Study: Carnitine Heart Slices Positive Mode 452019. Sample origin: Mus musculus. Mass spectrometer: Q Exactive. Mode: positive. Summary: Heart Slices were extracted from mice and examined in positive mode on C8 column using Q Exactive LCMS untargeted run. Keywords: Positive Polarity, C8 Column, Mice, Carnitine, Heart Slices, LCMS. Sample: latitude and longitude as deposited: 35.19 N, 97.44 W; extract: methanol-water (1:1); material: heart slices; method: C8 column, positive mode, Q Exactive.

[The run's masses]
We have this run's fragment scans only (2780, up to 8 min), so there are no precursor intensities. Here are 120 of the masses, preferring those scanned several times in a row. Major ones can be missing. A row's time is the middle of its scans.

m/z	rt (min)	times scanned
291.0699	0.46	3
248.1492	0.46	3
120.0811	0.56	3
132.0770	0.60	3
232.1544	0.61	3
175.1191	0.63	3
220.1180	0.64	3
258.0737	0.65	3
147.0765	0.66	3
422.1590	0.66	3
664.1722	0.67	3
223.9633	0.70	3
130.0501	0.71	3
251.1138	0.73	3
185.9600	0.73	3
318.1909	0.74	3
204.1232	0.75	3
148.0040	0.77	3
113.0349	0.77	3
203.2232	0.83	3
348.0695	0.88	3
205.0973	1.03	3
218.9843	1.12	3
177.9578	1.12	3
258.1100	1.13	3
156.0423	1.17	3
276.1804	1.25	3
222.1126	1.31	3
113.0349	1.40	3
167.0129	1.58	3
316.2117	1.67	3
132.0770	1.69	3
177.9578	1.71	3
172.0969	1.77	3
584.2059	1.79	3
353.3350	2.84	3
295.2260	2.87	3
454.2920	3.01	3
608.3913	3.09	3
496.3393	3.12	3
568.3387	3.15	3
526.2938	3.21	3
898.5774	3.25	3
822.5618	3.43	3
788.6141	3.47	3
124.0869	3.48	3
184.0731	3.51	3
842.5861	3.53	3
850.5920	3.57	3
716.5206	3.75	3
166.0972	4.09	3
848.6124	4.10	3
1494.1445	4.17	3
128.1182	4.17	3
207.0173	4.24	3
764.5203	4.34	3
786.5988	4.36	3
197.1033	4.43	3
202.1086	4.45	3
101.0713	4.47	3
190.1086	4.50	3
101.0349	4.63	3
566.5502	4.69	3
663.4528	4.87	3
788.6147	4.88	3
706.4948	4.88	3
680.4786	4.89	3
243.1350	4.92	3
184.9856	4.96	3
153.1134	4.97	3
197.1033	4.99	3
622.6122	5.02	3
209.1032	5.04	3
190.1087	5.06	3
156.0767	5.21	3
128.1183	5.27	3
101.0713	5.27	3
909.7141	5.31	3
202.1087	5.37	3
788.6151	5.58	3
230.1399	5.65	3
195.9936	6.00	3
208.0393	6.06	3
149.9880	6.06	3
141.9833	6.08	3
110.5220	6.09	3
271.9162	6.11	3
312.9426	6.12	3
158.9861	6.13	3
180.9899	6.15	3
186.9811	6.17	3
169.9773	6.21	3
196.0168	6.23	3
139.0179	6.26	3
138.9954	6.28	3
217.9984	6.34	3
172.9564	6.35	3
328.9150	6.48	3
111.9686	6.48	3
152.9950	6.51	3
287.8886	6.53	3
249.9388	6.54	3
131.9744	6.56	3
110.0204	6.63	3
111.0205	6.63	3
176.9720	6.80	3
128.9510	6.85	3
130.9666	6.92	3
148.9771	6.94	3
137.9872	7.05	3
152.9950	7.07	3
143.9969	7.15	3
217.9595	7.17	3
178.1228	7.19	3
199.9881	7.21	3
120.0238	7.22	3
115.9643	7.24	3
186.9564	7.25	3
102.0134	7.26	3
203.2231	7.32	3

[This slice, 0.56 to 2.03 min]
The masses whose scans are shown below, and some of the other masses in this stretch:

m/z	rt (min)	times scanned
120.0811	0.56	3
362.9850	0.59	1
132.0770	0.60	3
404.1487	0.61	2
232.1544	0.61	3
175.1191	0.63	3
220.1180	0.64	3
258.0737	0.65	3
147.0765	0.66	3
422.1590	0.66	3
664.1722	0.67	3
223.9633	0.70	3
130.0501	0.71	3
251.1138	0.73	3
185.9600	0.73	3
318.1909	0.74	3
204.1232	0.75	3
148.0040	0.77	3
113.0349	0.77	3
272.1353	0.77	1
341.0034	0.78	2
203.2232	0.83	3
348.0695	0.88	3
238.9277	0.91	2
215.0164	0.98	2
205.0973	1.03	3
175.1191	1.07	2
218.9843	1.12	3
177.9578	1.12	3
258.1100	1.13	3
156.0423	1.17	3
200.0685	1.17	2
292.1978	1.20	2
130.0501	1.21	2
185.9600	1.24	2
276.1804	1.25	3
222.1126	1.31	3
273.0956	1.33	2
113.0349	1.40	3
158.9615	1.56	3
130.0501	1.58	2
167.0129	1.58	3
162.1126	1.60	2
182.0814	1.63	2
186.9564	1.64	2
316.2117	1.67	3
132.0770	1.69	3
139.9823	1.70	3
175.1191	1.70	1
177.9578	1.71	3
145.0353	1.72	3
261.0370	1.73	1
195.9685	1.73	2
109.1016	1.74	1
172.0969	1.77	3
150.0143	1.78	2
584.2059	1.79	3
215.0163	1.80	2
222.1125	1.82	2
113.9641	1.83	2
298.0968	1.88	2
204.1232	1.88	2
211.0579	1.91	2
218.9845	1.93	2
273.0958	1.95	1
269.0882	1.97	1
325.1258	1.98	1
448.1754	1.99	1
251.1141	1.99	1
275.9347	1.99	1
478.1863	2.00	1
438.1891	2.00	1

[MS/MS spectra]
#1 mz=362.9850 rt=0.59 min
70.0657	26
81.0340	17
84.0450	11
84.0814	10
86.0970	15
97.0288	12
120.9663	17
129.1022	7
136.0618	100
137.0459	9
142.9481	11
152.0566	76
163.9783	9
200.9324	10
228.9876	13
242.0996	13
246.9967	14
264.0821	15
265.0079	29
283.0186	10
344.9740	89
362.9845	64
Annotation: Mass differences fit C6H10O5 to 200.9324. Small ions: 97.0288 C5H5O2+, 86.0970 C5H12N+, 84.0814 C5H10N+, 84.0450 C4H6NO+, 81.0340 C5H5O+, 70.0657 C4H8N+.

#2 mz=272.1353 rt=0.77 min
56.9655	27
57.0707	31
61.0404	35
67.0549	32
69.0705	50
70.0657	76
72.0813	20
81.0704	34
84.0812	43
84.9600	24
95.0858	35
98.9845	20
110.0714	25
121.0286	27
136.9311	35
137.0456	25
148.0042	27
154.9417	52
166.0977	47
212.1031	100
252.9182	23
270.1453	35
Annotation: Small ions: 166.0977 C8H12N3O+, 110.0714 C5H8N3+, 72.0813 C4H10N+, 70.0657 C4H8N+, 69.0705 C5H9+, 67.0549 C5H7+, 57.0707 C4H9+.

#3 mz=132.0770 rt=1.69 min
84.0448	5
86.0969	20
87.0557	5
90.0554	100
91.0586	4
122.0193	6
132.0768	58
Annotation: Likely Creatine, CN(CC(=O)O)C(=N)N (C4H9N3O2, [M+H]+). (p = 0.88).
Peak formulas, by exact mass:
  m/z 87.0557 C3H7N2O+ (loss of CH3NO)
  m/z 90.0554 C3H8NO2+ (loss of CH2N2)
  m/z 132.0768 precursor
Chance of each structure for C4H9N3O2 [M+H]+:
  Creatine, CN(CC(=O)O)C(=N)N 0.88
  something else 0.12

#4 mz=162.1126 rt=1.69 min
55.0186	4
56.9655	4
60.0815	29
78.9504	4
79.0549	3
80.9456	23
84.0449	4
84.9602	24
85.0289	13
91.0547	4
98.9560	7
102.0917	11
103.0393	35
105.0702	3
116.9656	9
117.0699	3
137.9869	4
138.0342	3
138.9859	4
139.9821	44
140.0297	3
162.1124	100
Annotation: The ion is C7H16NO3+.

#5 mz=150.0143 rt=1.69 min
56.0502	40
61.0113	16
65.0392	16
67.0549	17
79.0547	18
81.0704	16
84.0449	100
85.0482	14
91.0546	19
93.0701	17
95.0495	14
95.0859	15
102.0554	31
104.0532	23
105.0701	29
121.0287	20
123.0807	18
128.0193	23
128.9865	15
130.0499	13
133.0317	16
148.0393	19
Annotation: Unassigned.

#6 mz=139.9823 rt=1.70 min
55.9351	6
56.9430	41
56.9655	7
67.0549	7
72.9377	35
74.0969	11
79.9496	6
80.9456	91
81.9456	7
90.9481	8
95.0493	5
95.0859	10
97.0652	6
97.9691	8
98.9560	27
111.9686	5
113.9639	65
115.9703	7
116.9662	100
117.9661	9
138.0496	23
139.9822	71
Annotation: Reads as inorganic or metal-containing ion. (p = 0.80)

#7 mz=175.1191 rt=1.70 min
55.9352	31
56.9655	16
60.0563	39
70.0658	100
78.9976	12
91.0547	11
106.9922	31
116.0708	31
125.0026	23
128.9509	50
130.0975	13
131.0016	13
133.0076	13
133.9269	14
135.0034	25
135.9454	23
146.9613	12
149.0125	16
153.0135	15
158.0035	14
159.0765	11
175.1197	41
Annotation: [M+H]+ of C6H14N4O2; a weak lead is Arginine, NC(N)=NCCCC(N)C(=O)O or something close to it. Some main peaks are unassigned, so the spectrum may be mixed.

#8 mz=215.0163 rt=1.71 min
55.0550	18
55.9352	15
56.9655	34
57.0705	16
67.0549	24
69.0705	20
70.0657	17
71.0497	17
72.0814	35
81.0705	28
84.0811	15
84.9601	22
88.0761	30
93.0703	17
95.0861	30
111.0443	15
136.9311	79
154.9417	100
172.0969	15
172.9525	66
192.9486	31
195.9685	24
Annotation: Unassigned.

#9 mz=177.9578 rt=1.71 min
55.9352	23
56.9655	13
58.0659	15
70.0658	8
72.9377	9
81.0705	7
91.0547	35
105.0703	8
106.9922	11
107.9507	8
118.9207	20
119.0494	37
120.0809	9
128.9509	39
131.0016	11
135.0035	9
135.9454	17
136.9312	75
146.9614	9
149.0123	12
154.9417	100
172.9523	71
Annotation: Unassigned.

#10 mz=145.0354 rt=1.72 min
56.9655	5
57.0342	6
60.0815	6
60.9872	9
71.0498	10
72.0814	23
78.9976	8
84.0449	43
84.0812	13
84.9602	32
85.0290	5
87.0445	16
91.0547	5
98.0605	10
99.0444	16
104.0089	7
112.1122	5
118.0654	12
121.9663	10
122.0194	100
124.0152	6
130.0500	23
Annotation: Small ions: 99.0444 C5H7O2+.

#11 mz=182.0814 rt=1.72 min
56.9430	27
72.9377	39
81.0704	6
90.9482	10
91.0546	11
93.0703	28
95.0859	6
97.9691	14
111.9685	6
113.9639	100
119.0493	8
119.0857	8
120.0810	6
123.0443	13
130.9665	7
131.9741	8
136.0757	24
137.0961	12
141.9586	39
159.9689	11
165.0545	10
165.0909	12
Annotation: The ion is C9H12NO3+. Some main peaks are unassigned, so the spectrum may be mixed.

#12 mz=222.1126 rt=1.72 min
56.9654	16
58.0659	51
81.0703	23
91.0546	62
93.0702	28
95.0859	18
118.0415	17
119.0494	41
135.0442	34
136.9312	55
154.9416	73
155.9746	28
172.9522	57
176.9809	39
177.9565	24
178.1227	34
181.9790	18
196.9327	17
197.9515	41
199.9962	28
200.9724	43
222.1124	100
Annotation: The ion is C12H16NO3+. This scan alone may not settle the call. Some main peaks are unassigned, so the spectrum may be mixed.

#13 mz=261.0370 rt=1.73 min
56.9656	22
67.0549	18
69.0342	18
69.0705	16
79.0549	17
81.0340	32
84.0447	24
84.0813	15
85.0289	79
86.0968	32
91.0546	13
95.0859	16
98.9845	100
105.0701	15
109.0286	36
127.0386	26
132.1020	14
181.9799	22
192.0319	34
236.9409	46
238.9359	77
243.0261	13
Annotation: Mass differences fit C6H10O5 to 98.9845. Small ions: 105.0701 C8H9+, 91.0546 C7H7+, 85.0289 C4H5O2+, 84.0813 C5H10N+, 84.0447 C4H6NO+, 81.0340 C5H5O+, 79.0549 C6H7+, 69.0342 C4H5O+, 67.0549 C5H7+.

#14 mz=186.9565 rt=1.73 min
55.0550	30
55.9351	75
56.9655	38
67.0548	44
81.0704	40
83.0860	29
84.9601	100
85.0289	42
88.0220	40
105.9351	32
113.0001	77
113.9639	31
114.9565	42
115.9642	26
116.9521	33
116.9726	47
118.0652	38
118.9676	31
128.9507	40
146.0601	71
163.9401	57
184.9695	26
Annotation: Reads as inorganic or metal-containing ion. This scan alone may not settle the call. (p = 0.78)

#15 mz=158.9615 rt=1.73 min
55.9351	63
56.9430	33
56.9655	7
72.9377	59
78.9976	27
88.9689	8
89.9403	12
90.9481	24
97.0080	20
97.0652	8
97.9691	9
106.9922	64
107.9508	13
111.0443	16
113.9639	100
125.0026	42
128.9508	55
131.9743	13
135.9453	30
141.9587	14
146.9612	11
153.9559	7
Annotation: Reads as salt cluster ion. (p = 0.80)

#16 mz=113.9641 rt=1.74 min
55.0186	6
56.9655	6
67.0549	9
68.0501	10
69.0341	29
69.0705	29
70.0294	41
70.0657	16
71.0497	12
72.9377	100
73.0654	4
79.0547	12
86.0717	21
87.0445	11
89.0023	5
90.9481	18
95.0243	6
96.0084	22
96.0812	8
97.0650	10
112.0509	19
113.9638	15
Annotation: Probably not a sample metabolite as such: iron adduct ion, FeC2H4NO+. This scan alone may not settle the call. (p = 0.92)

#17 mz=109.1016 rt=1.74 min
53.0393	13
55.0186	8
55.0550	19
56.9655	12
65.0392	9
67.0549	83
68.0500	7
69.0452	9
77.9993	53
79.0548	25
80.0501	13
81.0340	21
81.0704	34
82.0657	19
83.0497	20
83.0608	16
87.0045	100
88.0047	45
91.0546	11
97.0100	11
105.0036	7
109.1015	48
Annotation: Best ion formula, uncertain: C8H13+. This scan alone may not settle the call.

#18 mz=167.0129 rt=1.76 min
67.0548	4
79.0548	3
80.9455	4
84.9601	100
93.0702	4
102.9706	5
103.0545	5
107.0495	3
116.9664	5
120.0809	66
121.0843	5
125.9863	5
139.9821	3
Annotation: Probably not a sample metabolite as such: calcium adduct ion, CaC5H7N2O2+. This scan alone may not settle the call. (p = 0.81)

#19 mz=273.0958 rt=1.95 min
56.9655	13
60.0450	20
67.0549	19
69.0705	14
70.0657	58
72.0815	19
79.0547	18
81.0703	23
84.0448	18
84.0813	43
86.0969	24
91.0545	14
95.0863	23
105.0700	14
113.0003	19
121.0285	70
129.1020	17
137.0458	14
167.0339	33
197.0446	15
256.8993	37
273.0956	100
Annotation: Small ions: 105.0700 C8H9+, 95.0863 C7H11+, 91.0545 C7H7+, 86.0969 C5H12N+, 84.0813 C5H10N+, 84.0448 C4H6NO+, 81.0703 C6H9+, 79.0547 C6H7+, 72.0815 C4H10N+, 70.0657 C4H8N+, 69.0705 C5H9+, 67.0549 C5H7+, 60.0450 C2H6NO+.

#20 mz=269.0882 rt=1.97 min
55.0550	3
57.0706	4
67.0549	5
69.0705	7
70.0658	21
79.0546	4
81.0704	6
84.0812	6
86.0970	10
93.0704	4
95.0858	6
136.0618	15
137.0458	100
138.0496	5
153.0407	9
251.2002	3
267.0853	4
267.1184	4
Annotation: [M+H]+ of C10H12N4O5; best candidate, uncertain: Inosine, O=c1nc[nH]c2c1ncn2C1OC(CO)C(O)C1O. (p = 0.65). Class: Purine nucleosides.
Peak formulas, by exact mass:
  m/z 57.0706 C4H9+
  m/z 67.0549 C5H7+
  m/z 69.0705 C5H9+
  m/z 70.0658 C4H8N+
  m/z 81.0704 C6H9+
  m/z 84.0812 C5H10N+
  m/z 95.0858 C7H11+
  m/z 136.0618 C4H10NO4+
  m/z 137.0458 C5H5N4O+
  m/z 153.0407 C5H5N4O2+
Chance of each structure for C10H12N4O5 [M+H]+:
  Inosine, O=c1nc[nH]c2c1ncn2C1OC(CO)C(O)C1O 0.65
  something else 0.35

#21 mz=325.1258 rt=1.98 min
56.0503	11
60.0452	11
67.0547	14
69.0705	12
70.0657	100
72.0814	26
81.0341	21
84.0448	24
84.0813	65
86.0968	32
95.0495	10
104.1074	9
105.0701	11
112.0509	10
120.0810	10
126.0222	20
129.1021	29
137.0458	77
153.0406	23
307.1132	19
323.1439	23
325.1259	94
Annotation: Small ions: 120.0810 C8H10N+, 112.0509 C4H6N3O+, 105.0701 C8H9+, 104.1074 C5H14NO+, 95.0495 C6H7O+, 86.0968 C5H12N+, 84.0813 C5H10N+, 84.0448 C4H6NO+, 81.0341 C5H5O+, 72.0814 C4H10N+, 70.0657 C4H8N+, 69.0705 C5H9+, 67.0547 C5H7+, 60.0452 C2H6NO+, 56.0503 C3H6N+. Ranked ion formulas (unconfirmed): C12H17N6O5+, score 0.12.

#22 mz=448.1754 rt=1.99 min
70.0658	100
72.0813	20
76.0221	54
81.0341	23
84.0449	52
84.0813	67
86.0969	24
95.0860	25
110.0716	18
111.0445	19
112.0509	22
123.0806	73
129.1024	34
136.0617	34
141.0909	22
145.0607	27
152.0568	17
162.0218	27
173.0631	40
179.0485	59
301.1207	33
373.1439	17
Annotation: Best ion formula, uncertain: C18H30N3O8S+. (p = 0.53).
Peak formulas, by exact mass:
  m/z 70.0658 C4H8N+
  m/z 72.0813 C4H10N+
  m/z 76.0221 C2H6NS+
  m/z 81.0341 C5H5O+
  m/z 84.0449 C4H6NO+
  m/z 84.0813 C5H10N+
  m/z 86.0969 C5H12N+
  m/z 95.0860 C7H11+
  m/z 110.0716 C5H8N3+
  m/z 111.0445 C6H7O2+
  m/z 112.0509 C4H6N3O+
  m/z 123.0806 C8H11O+
  m/z 129.1024 C6H13N2O+
  m/z 136.0617 C4H10NO4+
  m/z 141.0909 C8H13O2+
  m/z 145.0607 C5H9N2O3+
  m/z 173.0631 C8H13O2S+
  m/z 179.0485 C5H11N2O3S+
  m/z 301.1207 C16H17N2O4+
  m/z 373.1439 C16H25N2O6S+ (loss of C2H5NO2)

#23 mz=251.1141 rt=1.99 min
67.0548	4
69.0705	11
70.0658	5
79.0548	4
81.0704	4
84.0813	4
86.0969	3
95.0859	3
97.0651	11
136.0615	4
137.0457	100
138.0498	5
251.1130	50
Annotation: Ranked ion formulas (unconfirmed): C11H15N4O3+, score 0.78. Top candidate: [M+H]+ of C11H14N4O3. Assuming C11H15N4O3+: fragment formulas: 137.0457 C5H5N4O+, 97.0651 C6H9O+, 84.0813 C5H10N+, 70.0658 C4H8N+, 69.0705 C5H9+.

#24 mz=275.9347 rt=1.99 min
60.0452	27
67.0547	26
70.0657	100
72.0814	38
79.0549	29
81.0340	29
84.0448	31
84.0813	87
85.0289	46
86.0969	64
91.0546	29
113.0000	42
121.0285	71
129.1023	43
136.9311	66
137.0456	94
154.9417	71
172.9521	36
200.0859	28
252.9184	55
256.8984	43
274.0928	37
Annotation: Small ions: 72.0814 C4H10N+, 70.0657 C4H8N+, 67.0547 C5H7+, 60.0452 C2H6NO+.

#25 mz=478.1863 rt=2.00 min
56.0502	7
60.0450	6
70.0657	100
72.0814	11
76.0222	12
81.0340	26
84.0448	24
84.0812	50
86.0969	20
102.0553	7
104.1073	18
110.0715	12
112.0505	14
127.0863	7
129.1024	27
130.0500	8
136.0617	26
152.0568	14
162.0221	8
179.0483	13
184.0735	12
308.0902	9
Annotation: Small ions: 130.0500 C5H8NO3+, 112.0505 C4H6N3O+, 110.0715 C5H8N3+, 104.1073 C5H14NO+, 102.0553 C4H8NO2+, 86.0969 C5H12N+, 84.0812 C5H10N+, 84.0448 C4H6NO+, 81.0340 C5H5O+, 72.0814 C4H10N+, 70.0657 C4H8N+, 60.0450 C2H6NO+, 56.0502 C3H6N+. Ranked ion formulas (unconfirmed): C28H24N5O3+, score 0.08.

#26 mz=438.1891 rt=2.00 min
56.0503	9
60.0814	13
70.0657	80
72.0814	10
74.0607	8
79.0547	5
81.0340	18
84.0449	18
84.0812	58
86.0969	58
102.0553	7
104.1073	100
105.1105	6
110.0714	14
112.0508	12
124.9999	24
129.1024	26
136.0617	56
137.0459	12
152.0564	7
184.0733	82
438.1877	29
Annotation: Small ions: 112.0508 C4H6N3O+, 110.0714 C5H8N3+, 104.1073 C5H14NO+, 102.0553 C4H8NO2+, 86.0969 C5H12N+, 84.0812 C5H10N+, 84.0449 C4H6NO+, 81.0340 C5H5O+, 79.0547 C6H7+, 74.0607 C3H8NO+, 72.0814 C4H10N+, 70.0657 C4H8N+, 60.0814 C3H10N+, 56.0503 C3H6N+.

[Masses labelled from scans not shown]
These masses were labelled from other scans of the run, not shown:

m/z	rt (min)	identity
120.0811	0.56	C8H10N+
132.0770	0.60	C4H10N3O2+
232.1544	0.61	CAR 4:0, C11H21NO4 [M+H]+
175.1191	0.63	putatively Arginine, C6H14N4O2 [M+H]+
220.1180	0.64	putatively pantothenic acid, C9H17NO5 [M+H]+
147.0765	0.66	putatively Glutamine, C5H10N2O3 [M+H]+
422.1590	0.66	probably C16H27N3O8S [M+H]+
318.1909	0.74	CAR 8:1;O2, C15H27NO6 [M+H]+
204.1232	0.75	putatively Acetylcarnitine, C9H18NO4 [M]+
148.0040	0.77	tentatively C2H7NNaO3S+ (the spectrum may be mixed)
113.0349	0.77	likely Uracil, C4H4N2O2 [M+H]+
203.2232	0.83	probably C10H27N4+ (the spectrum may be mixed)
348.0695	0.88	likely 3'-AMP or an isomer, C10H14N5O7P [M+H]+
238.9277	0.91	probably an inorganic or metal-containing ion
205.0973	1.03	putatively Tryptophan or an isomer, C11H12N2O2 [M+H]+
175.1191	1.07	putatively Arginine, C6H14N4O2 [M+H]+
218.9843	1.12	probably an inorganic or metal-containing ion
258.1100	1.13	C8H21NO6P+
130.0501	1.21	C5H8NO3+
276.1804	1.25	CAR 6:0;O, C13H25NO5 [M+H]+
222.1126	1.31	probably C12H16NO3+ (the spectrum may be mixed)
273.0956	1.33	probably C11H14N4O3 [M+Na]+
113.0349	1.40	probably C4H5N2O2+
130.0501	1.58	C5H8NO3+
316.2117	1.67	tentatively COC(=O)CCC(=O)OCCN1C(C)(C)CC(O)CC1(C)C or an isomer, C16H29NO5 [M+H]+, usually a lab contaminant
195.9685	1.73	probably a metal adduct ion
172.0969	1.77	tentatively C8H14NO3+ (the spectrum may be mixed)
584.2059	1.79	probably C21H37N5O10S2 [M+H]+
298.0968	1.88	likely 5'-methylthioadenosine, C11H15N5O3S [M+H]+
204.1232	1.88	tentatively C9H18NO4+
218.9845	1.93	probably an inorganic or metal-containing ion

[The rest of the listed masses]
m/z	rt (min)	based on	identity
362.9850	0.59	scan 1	not assigned
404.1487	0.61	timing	probably [M+H-H2O]+ of the molecule that gives 422.1590 (C16H27N3O8S)
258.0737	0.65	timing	probably [M+K]+ of the molecule that gives 220.1180 (putatively pantothenic acid)
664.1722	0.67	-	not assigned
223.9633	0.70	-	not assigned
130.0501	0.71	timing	probably [M+H-NH3]+ of the molecule that gives 147.0765 (putatively Glutamine)
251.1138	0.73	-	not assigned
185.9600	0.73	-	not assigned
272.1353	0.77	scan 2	not assigned
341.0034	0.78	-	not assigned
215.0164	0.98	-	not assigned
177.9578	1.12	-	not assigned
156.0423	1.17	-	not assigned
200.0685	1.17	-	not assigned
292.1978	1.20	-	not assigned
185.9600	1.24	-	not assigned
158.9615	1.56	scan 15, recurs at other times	probably a salt cluster ion (perhaps background, or a peak's tail)
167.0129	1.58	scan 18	probably a calcium adduct ion
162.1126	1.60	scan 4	probably C7H16NO3+
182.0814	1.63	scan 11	probably C9H12NO3+ (the spectrum may be mixed)
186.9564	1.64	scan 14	probably an inorganic or metal-containing ion
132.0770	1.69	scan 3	likely Creatine, C4H9N3O2 [M+H]+
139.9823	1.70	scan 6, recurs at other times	probably an inorganic or metal-containing ion (perhaps background, or a peak's tail)
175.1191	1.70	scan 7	tentatively Arginine or an isomer, C6H14N4O2 [M+H]+ (the spectrum may be mixed)
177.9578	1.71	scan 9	not assigned
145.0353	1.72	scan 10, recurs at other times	not assigned (perhaps background, or a peak's tail)
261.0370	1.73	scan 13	not assigned
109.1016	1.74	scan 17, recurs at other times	tentatively C8H13+ (perhaps background, or a peak's tail)
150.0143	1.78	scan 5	not assigned
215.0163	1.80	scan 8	not assigned
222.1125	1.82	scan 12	probably C12H16NO3+ (the spectrum may be mixed)
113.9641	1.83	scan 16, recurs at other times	probably an iron adduct ion (perhaps background, or a peak's tail)
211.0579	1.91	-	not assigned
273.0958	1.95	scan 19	not assigned
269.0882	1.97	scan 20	tentatively Inosine, C10H12N4O5 [M+H]+
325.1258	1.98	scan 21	not assigned
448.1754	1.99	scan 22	tentatively C18H30N3O8S+
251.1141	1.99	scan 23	not assigned
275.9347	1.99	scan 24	not assigned
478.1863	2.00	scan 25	not assigned
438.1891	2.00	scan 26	not assigned

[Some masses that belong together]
- At 0.64 min, 2 masses probably come from one molecule, putatively pantothenic acid (C9H17NO5): 220.1180 [M+H]+ and 258.0737 [M+K]+.
- At 0.66 min, 2 masses probably come from one molecule, putatively Glutamine (C5H10N2O3): 147.0765 [M+H]+ and 130.0501 [M+H-NH3]+.
- At 0.66 min, 2 masses probably come from one molecule, C16H27N3O8S: 422.1590 [M+H]+ and 404.1487 [M+H-H2O]+.